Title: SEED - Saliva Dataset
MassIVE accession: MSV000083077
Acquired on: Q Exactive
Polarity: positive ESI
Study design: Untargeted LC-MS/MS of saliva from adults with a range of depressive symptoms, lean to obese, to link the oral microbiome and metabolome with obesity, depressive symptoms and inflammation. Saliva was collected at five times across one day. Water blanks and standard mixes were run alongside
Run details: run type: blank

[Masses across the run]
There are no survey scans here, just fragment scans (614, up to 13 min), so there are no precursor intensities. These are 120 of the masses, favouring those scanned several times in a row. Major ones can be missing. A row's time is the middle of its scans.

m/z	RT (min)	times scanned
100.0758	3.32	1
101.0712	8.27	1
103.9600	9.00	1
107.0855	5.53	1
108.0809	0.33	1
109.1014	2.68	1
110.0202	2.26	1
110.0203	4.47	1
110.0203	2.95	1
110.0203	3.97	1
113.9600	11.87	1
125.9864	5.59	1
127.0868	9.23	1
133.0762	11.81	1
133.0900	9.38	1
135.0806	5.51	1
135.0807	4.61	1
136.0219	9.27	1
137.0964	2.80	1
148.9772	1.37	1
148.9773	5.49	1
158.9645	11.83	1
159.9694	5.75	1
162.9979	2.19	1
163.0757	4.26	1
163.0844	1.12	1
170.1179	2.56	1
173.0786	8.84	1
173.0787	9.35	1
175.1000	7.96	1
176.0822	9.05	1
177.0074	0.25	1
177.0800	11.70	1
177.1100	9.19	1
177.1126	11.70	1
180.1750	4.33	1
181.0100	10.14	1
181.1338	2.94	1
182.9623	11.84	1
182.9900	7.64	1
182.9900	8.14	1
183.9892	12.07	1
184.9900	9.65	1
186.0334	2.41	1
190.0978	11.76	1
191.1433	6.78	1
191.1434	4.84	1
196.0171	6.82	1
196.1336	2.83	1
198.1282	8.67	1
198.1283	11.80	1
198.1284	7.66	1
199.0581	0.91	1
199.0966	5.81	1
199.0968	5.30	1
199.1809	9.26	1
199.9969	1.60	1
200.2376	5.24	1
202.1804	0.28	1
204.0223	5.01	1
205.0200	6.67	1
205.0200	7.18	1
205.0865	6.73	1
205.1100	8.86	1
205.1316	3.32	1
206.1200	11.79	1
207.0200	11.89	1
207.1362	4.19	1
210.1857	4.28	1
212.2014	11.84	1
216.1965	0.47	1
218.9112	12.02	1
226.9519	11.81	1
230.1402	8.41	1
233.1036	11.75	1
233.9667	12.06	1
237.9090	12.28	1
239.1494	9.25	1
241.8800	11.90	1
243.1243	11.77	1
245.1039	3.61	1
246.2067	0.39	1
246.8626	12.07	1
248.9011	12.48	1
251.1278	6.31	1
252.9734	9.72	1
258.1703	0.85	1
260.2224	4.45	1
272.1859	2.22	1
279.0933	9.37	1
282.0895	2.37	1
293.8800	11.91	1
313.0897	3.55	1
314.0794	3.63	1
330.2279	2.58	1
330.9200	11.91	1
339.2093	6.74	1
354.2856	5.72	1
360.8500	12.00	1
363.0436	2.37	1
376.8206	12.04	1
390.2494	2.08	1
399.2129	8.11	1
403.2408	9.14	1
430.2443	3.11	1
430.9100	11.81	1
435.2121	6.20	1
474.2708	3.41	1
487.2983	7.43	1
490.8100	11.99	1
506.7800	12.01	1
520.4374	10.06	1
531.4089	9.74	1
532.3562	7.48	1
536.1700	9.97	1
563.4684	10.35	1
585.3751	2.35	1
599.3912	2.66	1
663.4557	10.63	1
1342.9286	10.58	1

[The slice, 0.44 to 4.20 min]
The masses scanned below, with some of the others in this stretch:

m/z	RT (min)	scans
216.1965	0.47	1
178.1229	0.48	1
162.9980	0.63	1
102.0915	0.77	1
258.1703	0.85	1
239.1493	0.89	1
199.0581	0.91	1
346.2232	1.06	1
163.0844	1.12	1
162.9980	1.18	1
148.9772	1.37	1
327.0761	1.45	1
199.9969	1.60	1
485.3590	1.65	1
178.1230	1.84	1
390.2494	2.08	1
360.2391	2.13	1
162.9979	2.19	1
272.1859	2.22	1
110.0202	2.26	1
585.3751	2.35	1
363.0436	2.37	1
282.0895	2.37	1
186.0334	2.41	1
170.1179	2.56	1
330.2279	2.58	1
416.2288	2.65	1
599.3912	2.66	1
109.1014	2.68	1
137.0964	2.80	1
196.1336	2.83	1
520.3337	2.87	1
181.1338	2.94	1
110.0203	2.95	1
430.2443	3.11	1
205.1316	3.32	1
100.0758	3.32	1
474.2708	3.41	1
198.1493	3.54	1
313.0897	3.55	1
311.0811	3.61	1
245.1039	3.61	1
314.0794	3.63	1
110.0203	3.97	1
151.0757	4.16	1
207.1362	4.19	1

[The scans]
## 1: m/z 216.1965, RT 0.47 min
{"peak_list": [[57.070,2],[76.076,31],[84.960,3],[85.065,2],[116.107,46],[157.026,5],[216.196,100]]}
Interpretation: C12H26NO2+; most likely C12H25NO2 as [M+H]+. No structure assigned. Estimated probability 0.99.
Peaks: 76.076: C3H10NO+ loss of C9H16O; 116.107: C6H14NO+ loss of C6H12O; 216.196: C12H26NO2+ (precursor)

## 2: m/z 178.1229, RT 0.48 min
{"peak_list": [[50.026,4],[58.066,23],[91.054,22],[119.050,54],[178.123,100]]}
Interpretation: Ion formula C11H16NO+; adduct and structure open. Estimated probability 1.00.
Candidates for C11H16NO [M]+, with the chance of each: (3-formylphenyl)methyl-trimethylazanium, C[N+](C)(C)Cc1cccc(C=O)c1, p=0.18; (2-formylphenyl)methyl-trimethylazanium, C[N+](C)(C)Cc1ccccc1C=O, p=0.18; trimethyl(phenacyl)azanium, C[N+](C)(C)CC(=O)c1ccccc1, p=0.16; (4-formylphenyl)methyl-trimethylazanium, C[N+](C)(C)Cc1ccc(C=O)cc1, p=0.04; something else, p=0.44
Peaks: 58.066: C3H8N+ loss of C8H8O; 91.054: C7H7+ loss of C4H9NO; 119.050: C8H7O+ loss of C3H9N; 178.123: C11H16NO+ (precursor)

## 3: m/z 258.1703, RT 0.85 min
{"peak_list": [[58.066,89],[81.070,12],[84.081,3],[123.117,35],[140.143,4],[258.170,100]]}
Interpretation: C13H24NO4+; most likely C13H23NO4 as [M+H]+. No structure assigned. Estimated probability 0.99.
Candidates for C13H23NO4 [M+H]+, with the chance of each: 4-oxo-4-(2,2,6,6-tetramethylpiperidin-4-yl)oxybutanoic acid, CC1(C)CC(OC(=O)CCC(=O)O)CC(C)(C)N1, p=0.39; COC(=O)CC(=O)OC1CC(C)(C)NC(C)(C)C1, p=0.07; something else, p=0.54
Peaks: 58.066: C3H8N+; 81.070: C6H9+ loss of C7H15NO4; 123.117: C9H15+ loss of C4H9NO4; 140.143: C9H18N+ loss of C4H6O4; 258.170: C13H24NO4+ (precursor)

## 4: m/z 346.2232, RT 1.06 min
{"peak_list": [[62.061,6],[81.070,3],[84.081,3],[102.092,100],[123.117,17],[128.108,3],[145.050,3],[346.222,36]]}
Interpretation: Ion formula C17H32NO6+; adduct and structure open. Estimated probability 0.99.
Peaks: 62.061: C2H8NO+; 102.092: C5H12NO+; 123.117: C9H15+; 346.222: C17H32NO6+ (precursor)

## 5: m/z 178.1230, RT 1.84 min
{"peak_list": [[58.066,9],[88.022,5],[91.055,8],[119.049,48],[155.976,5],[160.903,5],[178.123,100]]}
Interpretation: Ion formula C11H16NO+; adduct and structure open. Estimated probability 1.00.
Candidates for C11H16NO [M]+, with the chance of each: (3-formylphenyl)methyl-trimethylazanium, C[N+](C)(C)Cc1cccc(C=O)c1, p=0.29; (2-formylphenyl)methyl-trimethylazanium, C[N+](C)(C)Cc1ccccc1C=O, p=0.27; trimethyl(phenacyl)azanium, C[N+](C)(C)CC(=O)c1ccccc1, p=0.16; (4-formylphenyl)methyl-trimethylazanium, C[N+](C)(C)Cc1ccc(C=O)cc1, p=0.04; something else, p=0.24
Peaks: 58.066: C3H8N+ loss of C8H8O; 91.055: C7H7+ loss of C4H9NO; 119.049: C8H7O+ loss of C3H9N; 178.123: C11H16NO+ (precursor)

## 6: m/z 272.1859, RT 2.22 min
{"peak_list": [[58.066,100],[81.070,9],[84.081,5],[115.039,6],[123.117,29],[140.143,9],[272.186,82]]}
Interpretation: Ion formula C14H26NO4+; adduct and structure open. Estimated probability 1.00.
Peaks: 58.066: C3H8N+; 81.070: C6H9+ loss of C8H17NO4; 84.081: C5H10N+ loss of C9H16O4; 115.039: C5H7O3+ loss of C9H19NO; 123.117: C9H15+ loss of C5H11NO4; 140.143: C9H18N+ loss of C5H8O4; 272.186: C14H26NO4+ (precursor)

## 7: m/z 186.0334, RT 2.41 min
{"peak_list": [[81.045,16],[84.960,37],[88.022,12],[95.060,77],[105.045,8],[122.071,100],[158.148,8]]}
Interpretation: Ion formula C6H8N3O2S+; adduct and structure open. Estimated probability 0.99.
Peaks: 81.045: C4H5N2+ loss of C2H3NO2S; 88.022: C3H6NS+ loss of C3H2N2O2; 95.060: C5H7N2+ loss of CHNO2S; 105.045: C6H5N2+ loss of H3NO2S; 122.071: C6H8N3+ loss of O2S

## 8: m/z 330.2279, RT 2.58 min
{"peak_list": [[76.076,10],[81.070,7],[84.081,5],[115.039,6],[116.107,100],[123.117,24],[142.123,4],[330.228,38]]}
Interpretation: C17H32NO5+; most likely C17H31NO5 as [M+H]+. No structure assigned. Estimated probability 0.97.
Candidates for C17H31NO5 [M+H]+, with the chance of each: COCCN1C(C)(C)CC(OC(=O)CCCC(=O)O)CC1(C)C (in silico), p=0.09; COCCN1C(C)(C)CC(OC(=O)CCC(=O)OC)CC1(C)C (in silico), p=0.06; something else, p=0.85
Peaks: 76.076: C3H10NO+; 81.070: C6H9+; 84.081: C5H10N+; 115.039: C5H7O3+; 116.107: C6H14NO+; 123.117: C9H15+; 330.228: C17H32NO5+ (precursor)

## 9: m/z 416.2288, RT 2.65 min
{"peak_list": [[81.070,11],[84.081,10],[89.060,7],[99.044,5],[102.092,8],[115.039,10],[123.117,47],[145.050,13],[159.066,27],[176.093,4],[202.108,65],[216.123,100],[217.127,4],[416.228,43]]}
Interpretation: C20H34NO8+; most likely C20H33NO8 as [M+H]+. No structure assigned. Estimated probability 0.96.
Peaks: 81.070: C6H9+; 84.081: C5H10N+; 89.060: C4H9O2+; 99.044: C5H7O2+; 102.092: C5H12NO+; 115.039: C5H7O3+; 123.117: C9H15+; 145.050: C6H9O4+; 159.066: C7H11O4+; 176.093: C7H14NO4+; 202.108: C9H16NO4+; 216.123: C10H18NO4+; 416.228: C20H34NO8+ (precursor)

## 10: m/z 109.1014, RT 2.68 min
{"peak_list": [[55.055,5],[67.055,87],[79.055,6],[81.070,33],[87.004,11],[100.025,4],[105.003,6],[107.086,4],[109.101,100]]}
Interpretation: Ion formula C8H13+; adduct and structure open. Estimated probability 1.00.
Peaks: 55.055: C4H7+ loss of C4H6; 67.055: C5H7+ loss of C3H6; 79.055: C6H7+ loss of C2H6; 81.070: C6H9+ loss of C2H4; 109.101: C8H13+ (precursor)

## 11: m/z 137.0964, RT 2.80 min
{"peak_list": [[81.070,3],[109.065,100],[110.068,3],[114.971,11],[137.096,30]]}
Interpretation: C9H13O+; most likely C9H12O as [M+H]+. No structure assigned. Estimated probability 0.94.
Candidates for C9H12O [M+H]+, with the chance of each: 4-Methylphenetole, CCOc1ccc(C)cc1, p=0.11; 1-Ethoxy-2-methylbenzene, CCOc1ccccc1C, p=0.06; 1-ethoxy-3-methylbenzene, CCOc1cccc(C)c1, p=0.04; something else, p=0.79
Peaks: 109.065: C7H9O+ loss of C2H4; 137.096: C9H13O+ (precursor)

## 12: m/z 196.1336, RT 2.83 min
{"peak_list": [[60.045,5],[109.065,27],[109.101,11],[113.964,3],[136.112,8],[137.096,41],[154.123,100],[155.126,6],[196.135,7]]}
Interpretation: Ion formula C11H18NO2+; adduct and structure open. Estimated probability 1.00.
Peaks: 60.045: C2H6NO+ loss of C9H12O; 109.065: C7H9O+ loss of C4H9NO; 109.101: C8H13+ loss of C3H5NO2; 136.112: C9H14N+ loss of C2H4O2; 137.096: C9H13O+ loss of C2H5NO; 154.123: C9H16NO+ loss of C2H2O; 196.135: C11H18NO2+ (precursor)

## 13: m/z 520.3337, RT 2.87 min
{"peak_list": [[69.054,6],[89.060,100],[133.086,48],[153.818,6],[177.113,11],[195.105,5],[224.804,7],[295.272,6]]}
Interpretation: [M+NH4]+ of C22H46O12: undecaethylene glycol, OCCOCCOCCOCCOCCOCCOCCOCCOCCOCCOCCO. Estimated probability 0.93. Likely class: Organooxygen compounds.
Candidates for C22H46O12 [M+NH4]+, with the chance of each: undecaethylene glycol, OCCOCCOCCOCCOCCOCCOCCOCCOCCOCCOCCO, p=0.93; something else, p=0.07
Peaks: 89.060: C4H9O2+ (*CCOCCO); 133.086: C6H13O3+ (*CCOCCOCCO); 177.113: C8H17O4+ (*CCOCCOCCOCCO)

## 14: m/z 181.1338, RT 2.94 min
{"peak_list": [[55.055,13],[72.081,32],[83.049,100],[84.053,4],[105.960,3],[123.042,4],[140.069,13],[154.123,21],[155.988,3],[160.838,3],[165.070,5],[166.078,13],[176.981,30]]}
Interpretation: Ion formula C10H17N2O+; adduct and structure open. Estimated probability 1.00.
Peaks: 55.055: C4H7+ loss of C6H10N2O; 72.081: C4H10N+ loss of C6H7NO; 83.049: C5H7O+ loss of C5H10N2; 154.123: C9H16NO+ loss of HCN

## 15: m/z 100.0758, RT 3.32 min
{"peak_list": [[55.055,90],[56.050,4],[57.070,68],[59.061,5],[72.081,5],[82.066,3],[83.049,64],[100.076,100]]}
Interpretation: Ion formula C5H10NO+; adduct and structure open. Estimated probability 1.00.
Peaks: 55.055: C4H7+ loss of CH3NO; 56.050: C3H6N+ loss of C2H4O; 57.070: C4H9+ loss of HNCO; 72.081: C4H10N+ loss of CO; 83.049: C5H7O+ loss of NH3; 100.076: C5H10NO+ (precursor)

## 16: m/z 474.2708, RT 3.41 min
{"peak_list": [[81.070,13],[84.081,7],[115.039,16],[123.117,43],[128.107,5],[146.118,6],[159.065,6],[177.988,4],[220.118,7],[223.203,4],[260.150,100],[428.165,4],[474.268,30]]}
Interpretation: C23H40NO9+; most likely C23H39NO9 as [M+H]+. No structure assigned. Estimated probability 0.93.
Candidates for C23H39NO9 [M+H]+, with the chance of each: COC(=O)CCC(=O)OCCOCCN1C(C)(C)CC(OC(=O)CCC(=O)OC)CC1(C)C (in silico), p=0.22; something else, p=0.78
Peaks: 81.070: C6H9+; 84.081: C5H10N+; 115.039: C5H7O3+; 123.117: C9H15+; 128.107: C7H14NO+; 146.118: C7H16NO2+; 159.065: C7H11O4+; 220.118: C9H18NO5+; 260.150: C12H22NO5+; 474.268: C23H40NO9+ (precursor)

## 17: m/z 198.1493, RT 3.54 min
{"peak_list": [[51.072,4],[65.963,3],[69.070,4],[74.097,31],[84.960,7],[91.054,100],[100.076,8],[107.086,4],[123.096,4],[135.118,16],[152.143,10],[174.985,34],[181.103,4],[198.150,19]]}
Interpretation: Ion formula C11H20NO2+; adduct and structure open. Estimated probability 0.99.
Peaks: 69.070: C5H9+ loss of C6H11NO2; 74.097: C4H12N+ loss of C7H8O2; 91.054: C7H7+; 100.076: C5H10NO+ loss of C6H10O; 107.086: C8H11+ loss of C3H9NO2; 135.118: C10H15+ loss of CH5NO2; 152.143: C10H18N+ loss of CH2O2; 198.150: C11H20NO2+ (precursor)

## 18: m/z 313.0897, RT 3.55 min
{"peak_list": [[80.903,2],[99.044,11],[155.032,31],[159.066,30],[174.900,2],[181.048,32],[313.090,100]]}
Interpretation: C12H18NaO8+; most likely C12H18O8 as [M+Na]+. No structure assigned. Estimated probability 0.99.
Candidates for C12H18O8 [M+Na]+, with the chance of each: COC(=O)CCC(=O)OCCOC(=O)CCC(=O)OC, p=0.17; 2-(2-acetyloxypropanoyloxy)ethyl 2-acetyloxypropanoate, CC(=O)OC(C)C(=O)OCCOC(=O)C(C)OC(C)=O, p=0.11; 2,3-diacetyloxypropyl 2-acetyloxypropanoate, CC(=O)OCC(COC(=O)C(C)OC(C)=O)OC(C)=O, p=0.10; 2-(3-acetyloxypropanoyloxy)ethyl 3-acetyloxypropanoate, CC(=O)OCCC(=O)OCCOC(=O)CCOC(C)=O, p=0.09; something else, p=0.53
Peaks: 99.044: C5H7O2+; 155.032: C5H8NaO4+ loss of C7H10O4; 159.066: C7H11O4+ loss of C5H7NaO4; 181.048: C7H10NaO4+ loss of C5H8O4; 313.090: C12H18NaO8+ (precursor)

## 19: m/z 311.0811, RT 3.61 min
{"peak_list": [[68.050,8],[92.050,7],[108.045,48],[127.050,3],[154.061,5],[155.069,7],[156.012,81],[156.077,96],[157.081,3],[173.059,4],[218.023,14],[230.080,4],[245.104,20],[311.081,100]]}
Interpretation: Level 2: Sulfadimethoxine | C12H14N4O4S | [M+H]+ | COc1cc(NS(=O)(=O)c2ccc(N)cc2)nc(OC)n1 The isomer Sulfadoxine (COc1ncnc(NS(=O)(=O)c2ccc(N)cc2)c1OC) fits about as well.
Peaks: 92.050: C6H6N+; 108.045: C6H6NO+; 127.050: C5H7N2O2+ loss of C7H8N2O2S; 154.061: C6H8N3O2+ loss of C6H7NO2S; 156.012: C6H6NO2S+ loss of C6H9N3O2; 156.077: C6H10N3O2+ loss of C6H5NO2S; 218.023: C6H8N3O4S+ loss of C6H7N; 245.104: C12H13N4O2+ loss of H2O2S; 311.081: C12H15N4O4S+ (precursor)

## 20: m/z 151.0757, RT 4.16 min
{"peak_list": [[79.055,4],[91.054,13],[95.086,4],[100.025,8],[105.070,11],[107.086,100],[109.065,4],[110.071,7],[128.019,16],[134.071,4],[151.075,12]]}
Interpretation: C9H11O2+; most likely C9H10O2 as [M+H]+. No structure assigned. Estimated probability 0.95.
Candidates for C9H10O2 [M+H]+, with the chance of each: 3,4-Dimethylbenzoic acid, Cc1ccc(C(=O)O)cc1C, p=0.22; Hydrocinnamic acid, O=C(O)CCc1ccccc1, p=0.09; 3,5-dimethylbenzoic acid, Cc1cc(C)cc(C(=O)O)c1, p=0.08; 2,3-dimethylbenzoic acid, Cc1cccc(C(=O)O)c1C, p=0.07; 2,4-dimethylbenzoic acid, Cc1ccc(C(=O)O)c(C)c1, p=0.05; something else, p=0.49
Peaks: 91.054: C7H7+ loss of C2H4O2; 105.070: C8H9+ loss of CH2O2; 107.086: C8H11+ loss of CO2; 151.075: C9H11O2+ (precursor)

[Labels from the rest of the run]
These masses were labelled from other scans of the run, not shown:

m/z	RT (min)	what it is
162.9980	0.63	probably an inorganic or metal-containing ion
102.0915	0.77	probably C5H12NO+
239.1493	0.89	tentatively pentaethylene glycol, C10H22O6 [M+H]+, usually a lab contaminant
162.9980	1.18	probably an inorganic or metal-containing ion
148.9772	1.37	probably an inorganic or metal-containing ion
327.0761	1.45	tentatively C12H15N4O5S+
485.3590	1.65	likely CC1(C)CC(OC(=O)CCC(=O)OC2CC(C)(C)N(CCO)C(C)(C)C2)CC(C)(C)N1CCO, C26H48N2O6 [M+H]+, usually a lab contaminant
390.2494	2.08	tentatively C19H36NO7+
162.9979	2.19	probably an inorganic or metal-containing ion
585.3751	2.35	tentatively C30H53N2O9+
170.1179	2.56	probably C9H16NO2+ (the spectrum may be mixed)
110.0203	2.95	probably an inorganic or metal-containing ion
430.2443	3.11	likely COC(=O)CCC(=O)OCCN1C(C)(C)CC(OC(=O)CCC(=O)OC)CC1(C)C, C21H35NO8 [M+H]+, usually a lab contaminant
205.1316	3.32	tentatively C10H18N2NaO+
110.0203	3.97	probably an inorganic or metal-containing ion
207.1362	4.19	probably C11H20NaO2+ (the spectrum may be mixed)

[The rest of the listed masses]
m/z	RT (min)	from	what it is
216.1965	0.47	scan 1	probably C12H25NO2 [M+H]+
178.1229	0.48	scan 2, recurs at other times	C11H16NO+ (perhaps background, or a peak's tail)
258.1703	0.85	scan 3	probably C13H23NO4 [M+H]+
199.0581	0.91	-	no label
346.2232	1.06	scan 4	C17H32NO6+
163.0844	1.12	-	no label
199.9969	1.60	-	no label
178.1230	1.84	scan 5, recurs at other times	C11H16NO+ (perhaps background, or a peak's tail)
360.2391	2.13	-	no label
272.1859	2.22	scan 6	C14H26NO4+
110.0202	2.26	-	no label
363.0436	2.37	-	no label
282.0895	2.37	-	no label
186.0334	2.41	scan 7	C6H8N3O2S+
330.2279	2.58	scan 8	probably C17H31NO5 [M+H]+
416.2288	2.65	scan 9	probably C20H33NO8 [M+H]+
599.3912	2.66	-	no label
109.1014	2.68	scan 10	C8H13+
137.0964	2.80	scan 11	probably C9H12O [M+H]+
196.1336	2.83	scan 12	C11H18NO2+
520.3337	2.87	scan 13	undecaethylene glycol, C22H46O12 [M+NH4]+, usually a lab contaminant
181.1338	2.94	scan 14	C10H17N2O+
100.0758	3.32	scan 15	C5H10NO+
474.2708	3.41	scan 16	probably C23H39NO9 [M+H]+
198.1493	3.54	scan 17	C11H20NO2+
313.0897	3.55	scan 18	probably C12H18O8 [M+Na]+
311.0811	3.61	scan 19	putatively Sulfadimethoxine or an isomer, C12H14N4O4S [M+H]+, often an added standard
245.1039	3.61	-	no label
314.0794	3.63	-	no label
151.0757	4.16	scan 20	probably C9H10O2 [M+H]+